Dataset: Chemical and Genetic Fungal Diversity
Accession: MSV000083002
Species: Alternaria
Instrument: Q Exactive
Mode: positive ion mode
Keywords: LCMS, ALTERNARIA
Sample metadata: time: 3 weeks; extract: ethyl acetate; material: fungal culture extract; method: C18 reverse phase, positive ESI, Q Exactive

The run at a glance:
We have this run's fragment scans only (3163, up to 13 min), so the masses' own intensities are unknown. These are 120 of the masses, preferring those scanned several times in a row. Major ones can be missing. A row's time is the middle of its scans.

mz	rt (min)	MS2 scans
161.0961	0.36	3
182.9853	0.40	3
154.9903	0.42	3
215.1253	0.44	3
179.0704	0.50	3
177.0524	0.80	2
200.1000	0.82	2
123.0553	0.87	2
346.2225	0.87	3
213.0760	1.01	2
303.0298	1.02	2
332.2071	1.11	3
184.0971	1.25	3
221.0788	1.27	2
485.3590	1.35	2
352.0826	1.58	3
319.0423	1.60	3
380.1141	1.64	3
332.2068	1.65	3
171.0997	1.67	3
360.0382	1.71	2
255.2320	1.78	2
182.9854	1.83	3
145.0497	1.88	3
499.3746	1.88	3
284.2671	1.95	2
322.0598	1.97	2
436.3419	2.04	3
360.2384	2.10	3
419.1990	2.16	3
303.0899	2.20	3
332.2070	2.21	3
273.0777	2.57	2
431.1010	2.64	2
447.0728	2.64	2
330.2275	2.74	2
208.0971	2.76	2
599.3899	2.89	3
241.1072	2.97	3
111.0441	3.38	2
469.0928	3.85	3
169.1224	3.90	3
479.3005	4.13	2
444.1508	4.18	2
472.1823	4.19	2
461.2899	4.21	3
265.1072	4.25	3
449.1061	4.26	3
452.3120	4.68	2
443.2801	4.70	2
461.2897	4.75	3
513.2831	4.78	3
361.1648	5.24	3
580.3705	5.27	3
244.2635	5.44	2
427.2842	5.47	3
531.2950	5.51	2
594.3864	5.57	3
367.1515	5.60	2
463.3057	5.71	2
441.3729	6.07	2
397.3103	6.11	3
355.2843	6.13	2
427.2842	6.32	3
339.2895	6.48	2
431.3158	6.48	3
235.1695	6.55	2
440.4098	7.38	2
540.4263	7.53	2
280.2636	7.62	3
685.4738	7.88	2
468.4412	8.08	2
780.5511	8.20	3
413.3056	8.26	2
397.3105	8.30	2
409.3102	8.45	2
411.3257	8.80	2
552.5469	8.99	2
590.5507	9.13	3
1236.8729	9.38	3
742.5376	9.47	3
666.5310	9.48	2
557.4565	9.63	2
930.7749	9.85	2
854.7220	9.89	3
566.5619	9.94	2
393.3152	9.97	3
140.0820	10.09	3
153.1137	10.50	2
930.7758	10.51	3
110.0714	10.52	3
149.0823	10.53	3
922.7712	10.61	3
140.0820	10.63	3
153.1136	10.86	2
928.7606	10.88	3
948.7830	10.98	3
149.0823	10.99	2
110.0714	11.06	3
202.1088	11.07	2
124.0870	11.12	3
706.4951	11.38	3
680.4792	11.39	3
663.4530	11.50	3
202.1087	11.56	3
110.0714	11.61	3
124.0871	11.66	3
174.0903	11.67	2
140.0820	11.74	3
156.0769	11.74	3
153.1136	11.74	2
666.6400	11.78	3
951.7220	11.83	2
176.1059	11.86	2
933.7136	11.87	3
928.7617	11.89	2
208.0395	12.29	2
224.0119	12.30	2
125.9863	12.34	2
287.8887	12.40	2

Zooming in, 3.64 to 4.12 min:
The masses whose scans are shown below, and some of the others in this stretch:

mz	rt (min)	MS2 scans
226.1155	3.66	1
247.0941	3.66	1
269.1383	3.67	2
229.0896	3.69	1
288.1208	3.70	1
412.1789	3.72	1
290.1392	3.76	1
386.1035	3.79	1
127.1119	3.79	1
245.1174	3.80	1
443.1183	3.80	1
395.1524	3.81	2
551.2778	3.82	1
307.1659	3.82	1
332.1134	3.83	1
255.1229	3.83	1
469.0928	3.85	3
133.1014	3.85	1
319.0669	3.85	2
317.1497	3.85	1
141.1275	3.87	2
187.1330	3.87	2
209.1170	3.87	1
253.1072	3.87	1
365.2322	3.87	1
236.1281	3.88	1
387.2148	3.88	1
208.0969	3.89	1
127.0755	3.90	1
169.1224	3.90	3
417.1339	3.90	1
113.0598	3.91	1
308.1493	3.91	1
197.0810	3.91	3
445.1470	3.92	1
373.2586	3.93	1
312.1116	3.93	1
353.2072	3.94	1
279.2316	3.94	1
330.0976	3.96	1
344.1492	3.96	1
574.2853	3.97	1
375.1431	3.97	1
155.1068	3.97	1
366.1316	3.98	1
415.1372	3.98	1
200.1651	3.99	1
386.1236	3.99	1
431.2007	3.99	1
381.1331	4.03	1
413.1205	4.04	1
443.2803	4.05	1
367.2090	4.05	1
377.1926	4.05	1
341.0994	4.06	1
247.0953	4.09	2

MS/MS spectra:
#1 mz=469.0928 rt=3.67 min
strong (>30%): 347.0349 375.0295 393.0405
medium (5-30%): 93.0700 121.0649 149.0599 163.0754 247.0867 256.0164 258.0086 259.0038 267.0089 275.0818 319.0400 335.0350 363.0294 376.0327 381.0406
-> Reads as metal adduct ion. (p = 0.60)

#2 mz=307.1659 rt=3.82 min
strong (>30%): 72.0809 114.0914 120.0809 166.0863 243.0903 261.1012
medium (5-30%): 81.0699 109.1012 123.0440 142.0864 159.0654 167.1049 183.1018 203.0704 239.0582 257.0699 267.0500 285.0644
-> Tentatively Acetyl-valyl-phenylalanine, CC(=O)NC(C(=O)NC(Cc1ccccc1)C(=O)O)C(C)C or a related isomer (C16H22N2O4, [M+H]+). (p = 0.51). Class: Carboxylic acids and derivatives.
Peaks: 72.0809: C4H10N+; 81.0699: C6H9+; 109.1012: C8H13+ loss of C8H10N2O4; 114.0914: C6H12NO+ loss of C10H11NO3; 120.0809: C8H10N+ loss of C8H13NO4; 123.0440: C7H7O2+ loss of C9H16N2O2; 142.0864: C7H12NO2+ loss of C9H11NO2; 159.0654: C7H11O4+ loss of C9H12N2; 166.0863: C9H12NO2+ loss of C7H11NO2; 183.1018: C10H15O3+ loss of C6H8N2O; 203.0704: C12H11O3+ loss of C4H12N2O

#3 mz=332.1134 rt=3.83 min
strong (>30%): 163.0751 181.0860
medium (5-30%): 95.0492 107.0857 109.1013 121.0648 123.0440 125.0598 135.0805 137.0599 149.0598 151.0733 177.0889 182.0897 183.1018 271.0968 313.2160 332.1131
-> Ion formula probably C17H18NO6+. (p = 0.77).
Peaks: 95.0492: C6H7O+; 107.0857: C8H11+; 109.1013: C8H13+; 121.0648: C8H9O+; 123.0440: C7H7O2+; 125.0598: C7H9O2+; 135.0805: C9H11O+ loss of C8H7NO5; 137.0599: C8H9O2+ loss of C9H9NO4; 149.0598: C9H9O2+ loss of C8H9NO4; 163.0751: C10H11O2+ loss of C7H7NO4; 181.0860: C10H13O3+ loss of C7H5NO3; 271.0968: C16H15O4+ loss of CH3NO2; 332.1131: C17H18NO6+ precursor

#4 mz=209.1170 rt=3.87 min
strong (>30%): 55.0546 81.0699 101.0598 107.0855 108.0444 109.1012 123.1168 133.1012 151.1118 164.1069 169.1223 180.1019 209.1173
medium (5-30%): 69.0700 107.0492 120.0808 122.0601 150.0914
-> Losses from the precursor: C3H2O3 to 123.1168. Low-mass fragments fit 169.1223 C10H17O2+, 164.1069 C10H14NO+, 151.1118 C10H15O+, 150.0914 C9H12NO+, 133.1012 C10H13+, 123.1168 C9H15+, 109.1012 C8H13+, 107.0855 C8H11+, 107.0492 C7H7O+, 101.0598 C5H9O2+, 81.0699 C6H9+, 69.0700 C5H9+, 55.0546 C4H7+.

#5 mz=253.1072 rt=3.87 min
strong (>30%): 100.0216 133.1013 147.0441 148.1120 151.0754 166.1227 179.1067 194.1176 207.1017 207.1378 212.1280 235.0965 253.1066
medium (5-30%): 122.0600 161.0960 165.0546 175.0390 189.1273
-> Composition C13H17O5+; not identified further. This ion alone may not settle the call. (p = 0.97).
Peaks: 133.1013: C10H13+ loss of C3H4O5; 147.0441: C9H7O2+ loss of C4H10O3; 151.0754: C9H11O2+ loss of C4H6O3; 161.0960: C11H13O+ loss of C2H4O4; 165.0546: C9H9O3+ loss of C4H8O2; 175.0390: C10H7O3+; 179.1067: C11H15O2+ loss of C2H2O3; 207.1017: C12H15O3+ loss of CH2O2; 235.0965: C13H15O4+ loss of H2O; 253.1066: C13H17O5+ precursor

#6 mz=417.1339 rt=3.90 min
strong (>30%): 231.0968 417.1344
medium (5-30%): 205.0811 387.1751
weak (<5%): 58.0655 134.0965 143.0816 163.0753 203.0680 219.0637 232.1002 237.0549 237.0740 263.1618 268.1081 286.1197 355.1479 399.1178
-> Ion formula probably C20H26NaO6S+. This ion alone may not settle the call.

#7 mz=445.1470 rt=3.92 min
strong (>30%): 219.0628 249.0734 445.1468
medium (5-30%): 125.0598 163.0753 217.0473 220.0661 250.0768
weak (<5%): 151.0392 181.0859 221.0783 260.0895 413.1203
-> Likely formula C21H26O9 ([M+Na]+, ion C21H26NaO9+). (p = 0.98).
Peaks: 125.0598: C7H9O2+; 151.0392: C8H7O3+; 163.0753: C10H11O2+; 181.0859: C10H13O3+; 217.0473: C10H10NaO4+; 219.0628: C10H12NaO4+; 249.0734: C11H14NaO5+ loss of C10H12O4; 413.1203: C20H22NaO8+ loss of CH4O; 445.1468: C21H26NaO9+ precursor

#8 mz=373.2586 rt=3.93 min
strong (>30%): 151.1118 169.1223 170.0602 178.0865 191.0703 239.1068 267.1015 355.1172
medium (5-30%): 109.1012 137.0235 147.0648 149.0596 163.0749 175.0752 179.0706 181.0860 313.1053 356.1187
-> Ion formula probably C20H37O6+. A better scan would help confirm this.

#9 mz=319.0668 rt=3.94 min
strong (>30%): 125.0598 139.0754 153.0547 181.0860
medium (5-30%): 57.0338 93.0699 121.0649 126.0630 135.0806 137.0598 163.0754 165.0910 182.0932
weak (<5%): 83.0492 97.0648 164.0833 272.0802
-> Formula candidates: C12H15O10+ 0.43. Low-mass fragments fit 153.0547 C8H9O3+, 125.0598 C7H9O2+, 93.0699 C7H9+, 57.0338 C3H5O+.

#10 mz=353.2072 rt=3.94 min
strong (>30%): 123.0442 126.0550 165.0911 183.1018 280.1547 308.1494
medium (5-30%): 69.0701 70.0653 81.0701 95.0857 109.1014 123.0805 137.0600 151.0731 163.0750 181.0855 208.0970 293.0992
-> Composition C18H29N2O5+; not identified further. A better scan would help confirm this. (p = 0.91).
Peaks: 69.0701: C5H9+; 70.0653: C4H8N+; 81.0701: C6H9+; 95.0857: C7H11+; 109.1014: C8H13+; 123.0442: C7H7O2+; 123.0805: C8H11O+; 126.0550: C6H8NO2+; 137.0600: C8H9O2+; 163.0750: C10H11O2+ loss of C8H18N2O3; 165.0911: C10H13O2+ loss of C8H16N2O3; 181.0855: C10H13O3+ loss of C8H16N2O2; 183.1018: C10H15O3+ loss of C8H14N2O2; 208.0970: C11H14NO3+ loss of C7H15NO2; 280.1547: C15H22NO4+ loss of C3H7NO; 308.1494: C16H22NO5+ loss of C2H7N

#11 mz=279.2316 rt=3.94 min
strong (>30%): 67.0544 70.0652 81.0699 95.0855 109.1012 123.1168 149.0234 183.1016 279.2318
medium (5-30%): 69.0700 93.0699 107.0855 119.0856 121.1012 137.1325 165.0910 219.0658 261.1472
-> Low-mass fragments fit 137.1325 C10H17+, 123.1168 C9H15+, 121.1012 C9H13+, 119.0856 C9H11+, 109.1012 C8H13+, 107.0855 C8H11+, 95.0855 C7H11+, 93.0699 C7H9+, 81.0699 C6H9+, 70.0652 C4H8N+, 69.0700 C5H9+, 67.0544 C5H7+. Possible markers: 70.0652 (proline immonium).

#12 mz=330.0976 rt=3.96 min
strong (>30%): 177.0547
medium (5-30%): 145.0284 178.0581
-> Composition C17H16NO6+; not identified further. (p = 1.00). Class: Cinnamic acids and derivatives.
Peaks: 145.0284: C9H5O2+ loss of C8H11NO4; 177.0547: C10H9O3+ loss of C7H7NO3

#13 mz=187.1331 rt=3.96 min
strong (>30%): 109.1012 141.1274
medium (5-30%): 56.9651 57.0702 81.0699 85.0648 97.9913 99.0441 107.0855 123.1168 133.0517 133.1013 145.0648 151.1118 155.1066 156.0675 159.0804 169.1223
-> Likely formula C10H18O3 ([M+H]+, ion C10H19O3+). (p = 0.94).
Peaks: 57.0702: C4H9+ loss of C6H10O3; 81.0699: C6H9+ loss of C4H10O3; 85.0648: C5H9O+ loss of C5H10O2; 99.0441: C5H7O2+ loss of C5H12O; 107.0855: C8H11+; 109.1012: C8H13+ loss of C2H6O3; 123.1168: C9H15+ loss of CH2O2 + H2O; 133.1013: C10H13+ loss of 3 H2O; 141.1274: C9H17O+ loss of CH2O2; 151.1118: C10H15O+ loss of 2 H2O; 155.1066: C9H15O2+ loss of CH4O; 169.1223: C10H17O2+ loss of H2O

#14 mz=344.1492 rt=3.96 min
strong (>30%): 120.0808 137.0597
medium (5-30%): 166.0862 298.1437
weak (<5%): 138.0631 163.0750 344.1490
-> Likely formula C19H21NO5 ([M+H]+, ion C19H22NO5+). (p = 0.98).
Peaks: 120.0808: C8H10N+; 137.0597: C8H9O2+; 166.0862: C9H12NO2+ loss of C10H10O3; 298.1437: C18H20NO3+ loss of CH2O2; 344.1490: C19H22NO5+ precursor

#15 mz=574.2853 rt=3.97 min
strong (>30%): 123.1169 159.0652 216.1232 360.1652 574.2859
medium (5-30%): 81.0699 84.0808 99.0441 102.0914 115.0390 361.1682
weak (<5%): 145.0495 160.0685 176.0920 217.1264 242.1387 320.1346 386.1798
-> Ion formula probably C27H44NO12+. (p = 0.78).
Peaks: 81.0699: C6H9+; 84.0808: C5H10N+; 99.0441: C5H7O2+; 102.0914: C5H12NO+; 115.0390: C5H7O3+; 123.1169: C9H15+; 145.0495: C6H9O4+; 159.0652: C7H11O4+; 176.0920: C7H14NO4+; 216.1232: C10H18NO4+; 242.1387: C12H20NO4+; 320.1346: C13H22NO8+; 360.1652: C16H26NO8+; 574.2859: C27H44NO12+ precursor

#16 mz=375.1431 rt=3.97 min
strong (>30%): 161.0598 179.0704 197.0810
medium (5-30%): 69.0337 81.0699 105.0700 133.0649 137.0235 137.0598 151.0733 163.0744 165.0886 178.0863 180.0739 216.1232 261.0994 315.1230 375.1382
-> Ion formula probably C20H23O7+. (p = 0.51).
Peaks: 69.0337: C4H5O+; 81.0699: C6H9+; 105.0700: C8H9+; 133.0649: C9H9O+; 137.0235: C7H5O3+; 137.0598: C8H9O2+; 161.0598: C10H9O2+; 179.0704: C10H11O3+ loss of C10H12O4; 197.0810: C10H13O4+ loss of C10H10O3; 315.1230: C18H19O5+ loss of C2H4O2

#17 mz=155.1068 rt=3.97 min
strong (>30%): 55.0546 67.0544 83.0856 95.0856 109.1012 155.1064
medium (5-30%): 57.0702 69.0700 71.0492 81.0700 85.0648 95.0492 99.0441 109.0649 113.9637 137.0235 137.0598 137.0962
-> Likely formula C9H14O2 ([M+H]+, ion C9H15O2+). (p = 0.79).
Peaks: 55.0546: C4H7+ loss of C5H8O2; 57.0702: C4H9+ loss of C5H6O2; 67.0544: C5H7+ loss of C4H8O2; 69.0700: C5H9+ loss of C4H6O2; 71.0492: C4H7O+ loss of C5H8O; 81.0700: C6H9+ loss of C3H6O2; 83.0856: C6H11+ loss of C3H4O2; 85.0648: C5H9O+ loss of C4H6O; 95.0492: C6H7O+ loss of C3H8O; 95.0856: C7H11+ loss of C2H4O2; 99.0441: C5H7O2+ loss of C4H8; 109.0649: C7H9O+ loss of C2H6O; 109.1012: C8H13+ loss of CH2O2; 137.0962: C9H13O+ loss of H2O; 155.1064: C9H15O2+ precursor
Possible structures for C9H14O2 [M+H]+ (probability): 5-pent-1-enyloxolan-2-one, CCCC=CC1CCC(=O)O1: 0.15; not listed: 0.85

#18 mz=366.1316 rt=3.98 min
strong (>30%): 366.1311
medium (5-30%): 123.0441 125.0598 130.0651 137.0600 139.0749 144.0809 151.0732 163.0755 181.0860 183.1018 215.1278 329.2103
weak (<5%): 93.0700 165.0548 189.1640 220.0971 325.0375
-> Elutes with scan 14, and the two masses fit one molecule, C19H21NO5, as [M+H]+ there and [M+Na]+ here. So this ion is probably C19H21NNaO5+.
Peaks: 93.0700: C7H9+; 123.0441: C7H7O2+; 125.0598: C7H9O2+; 130.0651: C9H8N+; 137.0600: C8H9O2+; 139.0749: C8H11O2+; 144.0809: C10H10N+; 151.0732: C7H12NaO2+; 163.0755: C10H11O2+; 165.0548: C9H9O3+; 181.0860: C10H13O3+ loss of C9H8NNaO2; 183.1018: C10H15O3+ loss of C9H6NNaO2; 220.0971: C12H14NO3+ loss of C7H7NaO2; 366.1311: C19H21NNaO5+ precursor

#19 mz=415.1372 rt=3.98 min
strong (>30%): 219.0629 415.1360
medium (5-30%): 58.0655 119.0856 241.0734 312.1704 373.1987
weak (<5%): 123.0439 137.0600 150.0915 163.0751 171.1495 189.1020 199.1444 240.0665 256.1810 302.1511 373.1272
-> Composition C20H24NaO8+; not identified further. (p = 0.93).
Peaks: 119.0856: C9H11+; 123.0439: C7H7O2+; 137.0600: C8H9O2+; 163.0751: C10H11O2+; 219.0629: C10H12NaO4+ loss of C10H12O4; 415.1360: C20H24NaO8+ precursor

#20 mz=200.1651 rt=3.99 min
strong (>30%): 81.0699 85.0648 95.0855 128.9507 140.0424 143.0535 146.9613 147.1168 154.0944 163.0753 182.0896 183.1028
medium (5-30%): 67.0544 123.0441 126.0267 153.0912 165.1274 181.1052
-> Ion formula probably C11H22NO2+. This spectrum alone may not be enough to confirm it.

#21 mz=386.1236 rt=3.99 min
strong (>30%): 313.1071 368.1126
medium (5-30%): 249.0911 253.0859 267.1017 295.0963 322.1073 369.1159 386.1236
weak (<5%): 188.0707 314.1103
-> Ion formula probably C20H20NO7+. (p = 0.61).
Peaks: 249.0911: C17H13O2+ loss of C3H7NO5; 253.0859: C16H13O3+ loss of C4H7NO4; 267.1017: C17H15O3+ loss of C3H5NO4; 295.0963: C18H15O4+ loss of C2H5NO3; 313.1071: C18H17O5+ loss of C2H3NO2; 322.1073: C19H16NO4+ loss of CH2O2 + H2O; 368.1126: C20H18NO6+ loss of H2O; 386.1236: C20H20NO7+ precursor

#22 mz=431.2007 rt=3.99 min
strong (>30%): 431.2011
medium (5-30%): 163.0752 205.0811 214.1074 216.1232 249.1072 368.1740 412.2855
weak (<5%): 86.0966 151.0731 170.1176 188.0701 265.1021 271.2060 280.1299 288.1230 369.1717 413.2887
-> Low-mass fragments fit 170.1176 C9H16NO2+, 86.0966 C5H12N+. Possible markers: 86.0966 (leucine or isoleucine immonium).

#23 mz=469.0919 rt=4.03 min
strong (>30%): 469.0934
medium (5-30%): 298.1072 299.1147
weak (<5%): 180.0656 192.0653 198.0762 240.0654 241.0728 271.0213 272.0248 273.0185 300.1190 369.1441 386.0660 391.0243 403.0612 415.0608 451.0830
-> Losses from the precursor: 3 H2O to 415.0608.

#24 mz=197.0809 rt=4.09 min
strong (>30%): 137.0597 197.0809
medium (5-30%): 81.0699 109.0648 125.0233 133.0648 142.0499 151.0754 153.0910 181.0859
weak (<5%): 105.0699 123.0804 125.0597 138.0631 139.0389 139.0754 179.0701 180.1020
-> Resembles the [M+H]+ spectrum of Terrein (CCCC1CC(=O)C(=O)C1=O, m/z 155.0703); the precursor differs by +C2H2O. So [M+H]+ of C10H12O4. The scaffold is a hypothesis.
Peaks: 81.0699: C6H9+ loss of C4H4O4; 109.0648: C7H9O+ loss of C3H4O3; 123.0804: C8H11O+ loss of C2H2O3; 133.0648: C9H9O+ loss of CH2O2 + H2O; 137.0597: C8H9O2+ loss of C2H4O2; 151.0754: C9H11O2+ loss of CH2O2; 179.0701: C10H11O3+ loss of H2O; 197.0809: C10H13O4+ precursor

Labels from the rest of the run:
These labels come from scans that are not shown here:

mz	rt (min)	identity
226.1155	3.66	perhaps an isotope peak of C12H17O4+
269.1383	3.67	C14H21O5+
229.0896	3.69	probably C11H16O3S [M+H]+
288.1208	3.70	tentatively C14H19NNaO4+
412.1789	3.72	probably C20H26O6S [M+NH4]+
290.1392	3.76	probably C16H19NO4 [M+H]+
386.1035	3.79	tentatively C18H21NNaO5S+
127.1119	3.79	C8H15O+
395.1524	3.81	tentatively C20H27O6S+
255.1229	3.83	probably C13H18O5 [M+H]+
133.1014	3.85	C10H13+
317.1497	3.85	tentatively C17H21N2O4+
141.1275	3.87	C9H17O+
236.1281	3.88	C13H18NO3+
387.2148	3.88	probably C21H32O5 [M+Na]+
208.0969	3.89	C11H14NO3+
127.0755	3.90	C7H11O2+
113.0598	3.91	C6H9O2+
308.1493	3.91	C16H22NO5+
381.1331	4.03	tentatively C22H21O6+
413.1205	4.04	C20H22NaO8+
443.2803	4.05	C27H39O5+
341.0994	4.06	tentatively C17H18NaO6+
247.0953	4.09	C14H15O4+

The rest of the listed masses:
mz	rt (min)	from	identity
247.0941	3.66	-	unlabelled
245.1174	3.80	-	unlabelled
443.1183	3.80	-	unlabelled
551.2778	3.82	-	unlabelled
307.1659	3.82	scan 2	tentatively Acetyl-valyl-phenylalanine or an isomer, C16H22N2O4 [M+H]+
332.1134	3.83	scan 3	tentatively C17H18NO6+
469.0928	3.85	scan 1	probably a metal adduct ion
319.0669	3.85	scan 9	unlabelled
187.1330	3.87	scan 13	probably C10H18O3 [M+H]+
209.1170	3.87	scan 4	unlabelled
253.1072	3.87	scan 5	probably C13H17O5+
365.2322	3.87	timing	probably [M+H]+ of the molecule that gives 387.2148 (C21H32O5)
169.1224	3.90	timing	probably [M+H-H2O]+ of the molecule that gives 187.1330 (C10H18O3)
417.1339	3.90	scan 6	tentatively C20H26NaO6S+
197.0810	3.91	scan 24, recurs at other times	probably C10H12O4 [M+H]+ (perhaps background, or a peak's tail)
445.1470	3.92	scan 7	probably C21H26O9 [M+Na]+
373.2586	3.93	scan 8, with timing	probably [2M+H]+ of the molecule that gives 187.1330 (C10H18O3)
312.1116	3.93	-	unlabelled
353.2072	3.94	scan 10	probably C18H29N2O5+
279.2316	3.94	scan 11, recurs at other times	unlabelled (perhaps background, or a peak's tail)
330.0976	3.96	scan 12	C17H16NO6+
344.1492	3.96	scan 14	probably C19H21NO5 [M+H]+
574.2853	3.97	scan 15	tentatively C27H44NO12+
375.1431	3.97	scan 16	tentatively C20H23O7+
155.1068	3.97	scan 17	probably C9H14O2 [M+H]+
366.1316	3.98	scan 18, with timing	probably [M+Na]+ of the molecule that gives 344.1492 (C19H21NO5)
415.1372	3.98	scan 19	C20H24NaO8+
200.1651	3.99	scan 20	tentatively C11H22NO2+
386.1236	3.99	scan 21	tentatively C20H20NO7+
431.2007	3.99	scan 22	unlabelled
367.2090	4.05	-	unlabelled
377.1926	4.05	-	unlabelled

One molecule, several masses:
- At 3.87 min, 3 masses probably come from one molecule, C10H18O3: 187.1330 [M+H]+, 169.1224 [M+H-H2O]+ and 373.2586 [2M+H]+.
- At 3.88 min, 2 masses probably come from one molecule, C21H32O5: 387.2148 [M+Na]+ and 365.2322 [M+H]+.
- At 3.96 min, 2 masses probably come from one molecule, C19H21NO5: 344.1492 [M+H]+ and 366.1316 [M+Na]+.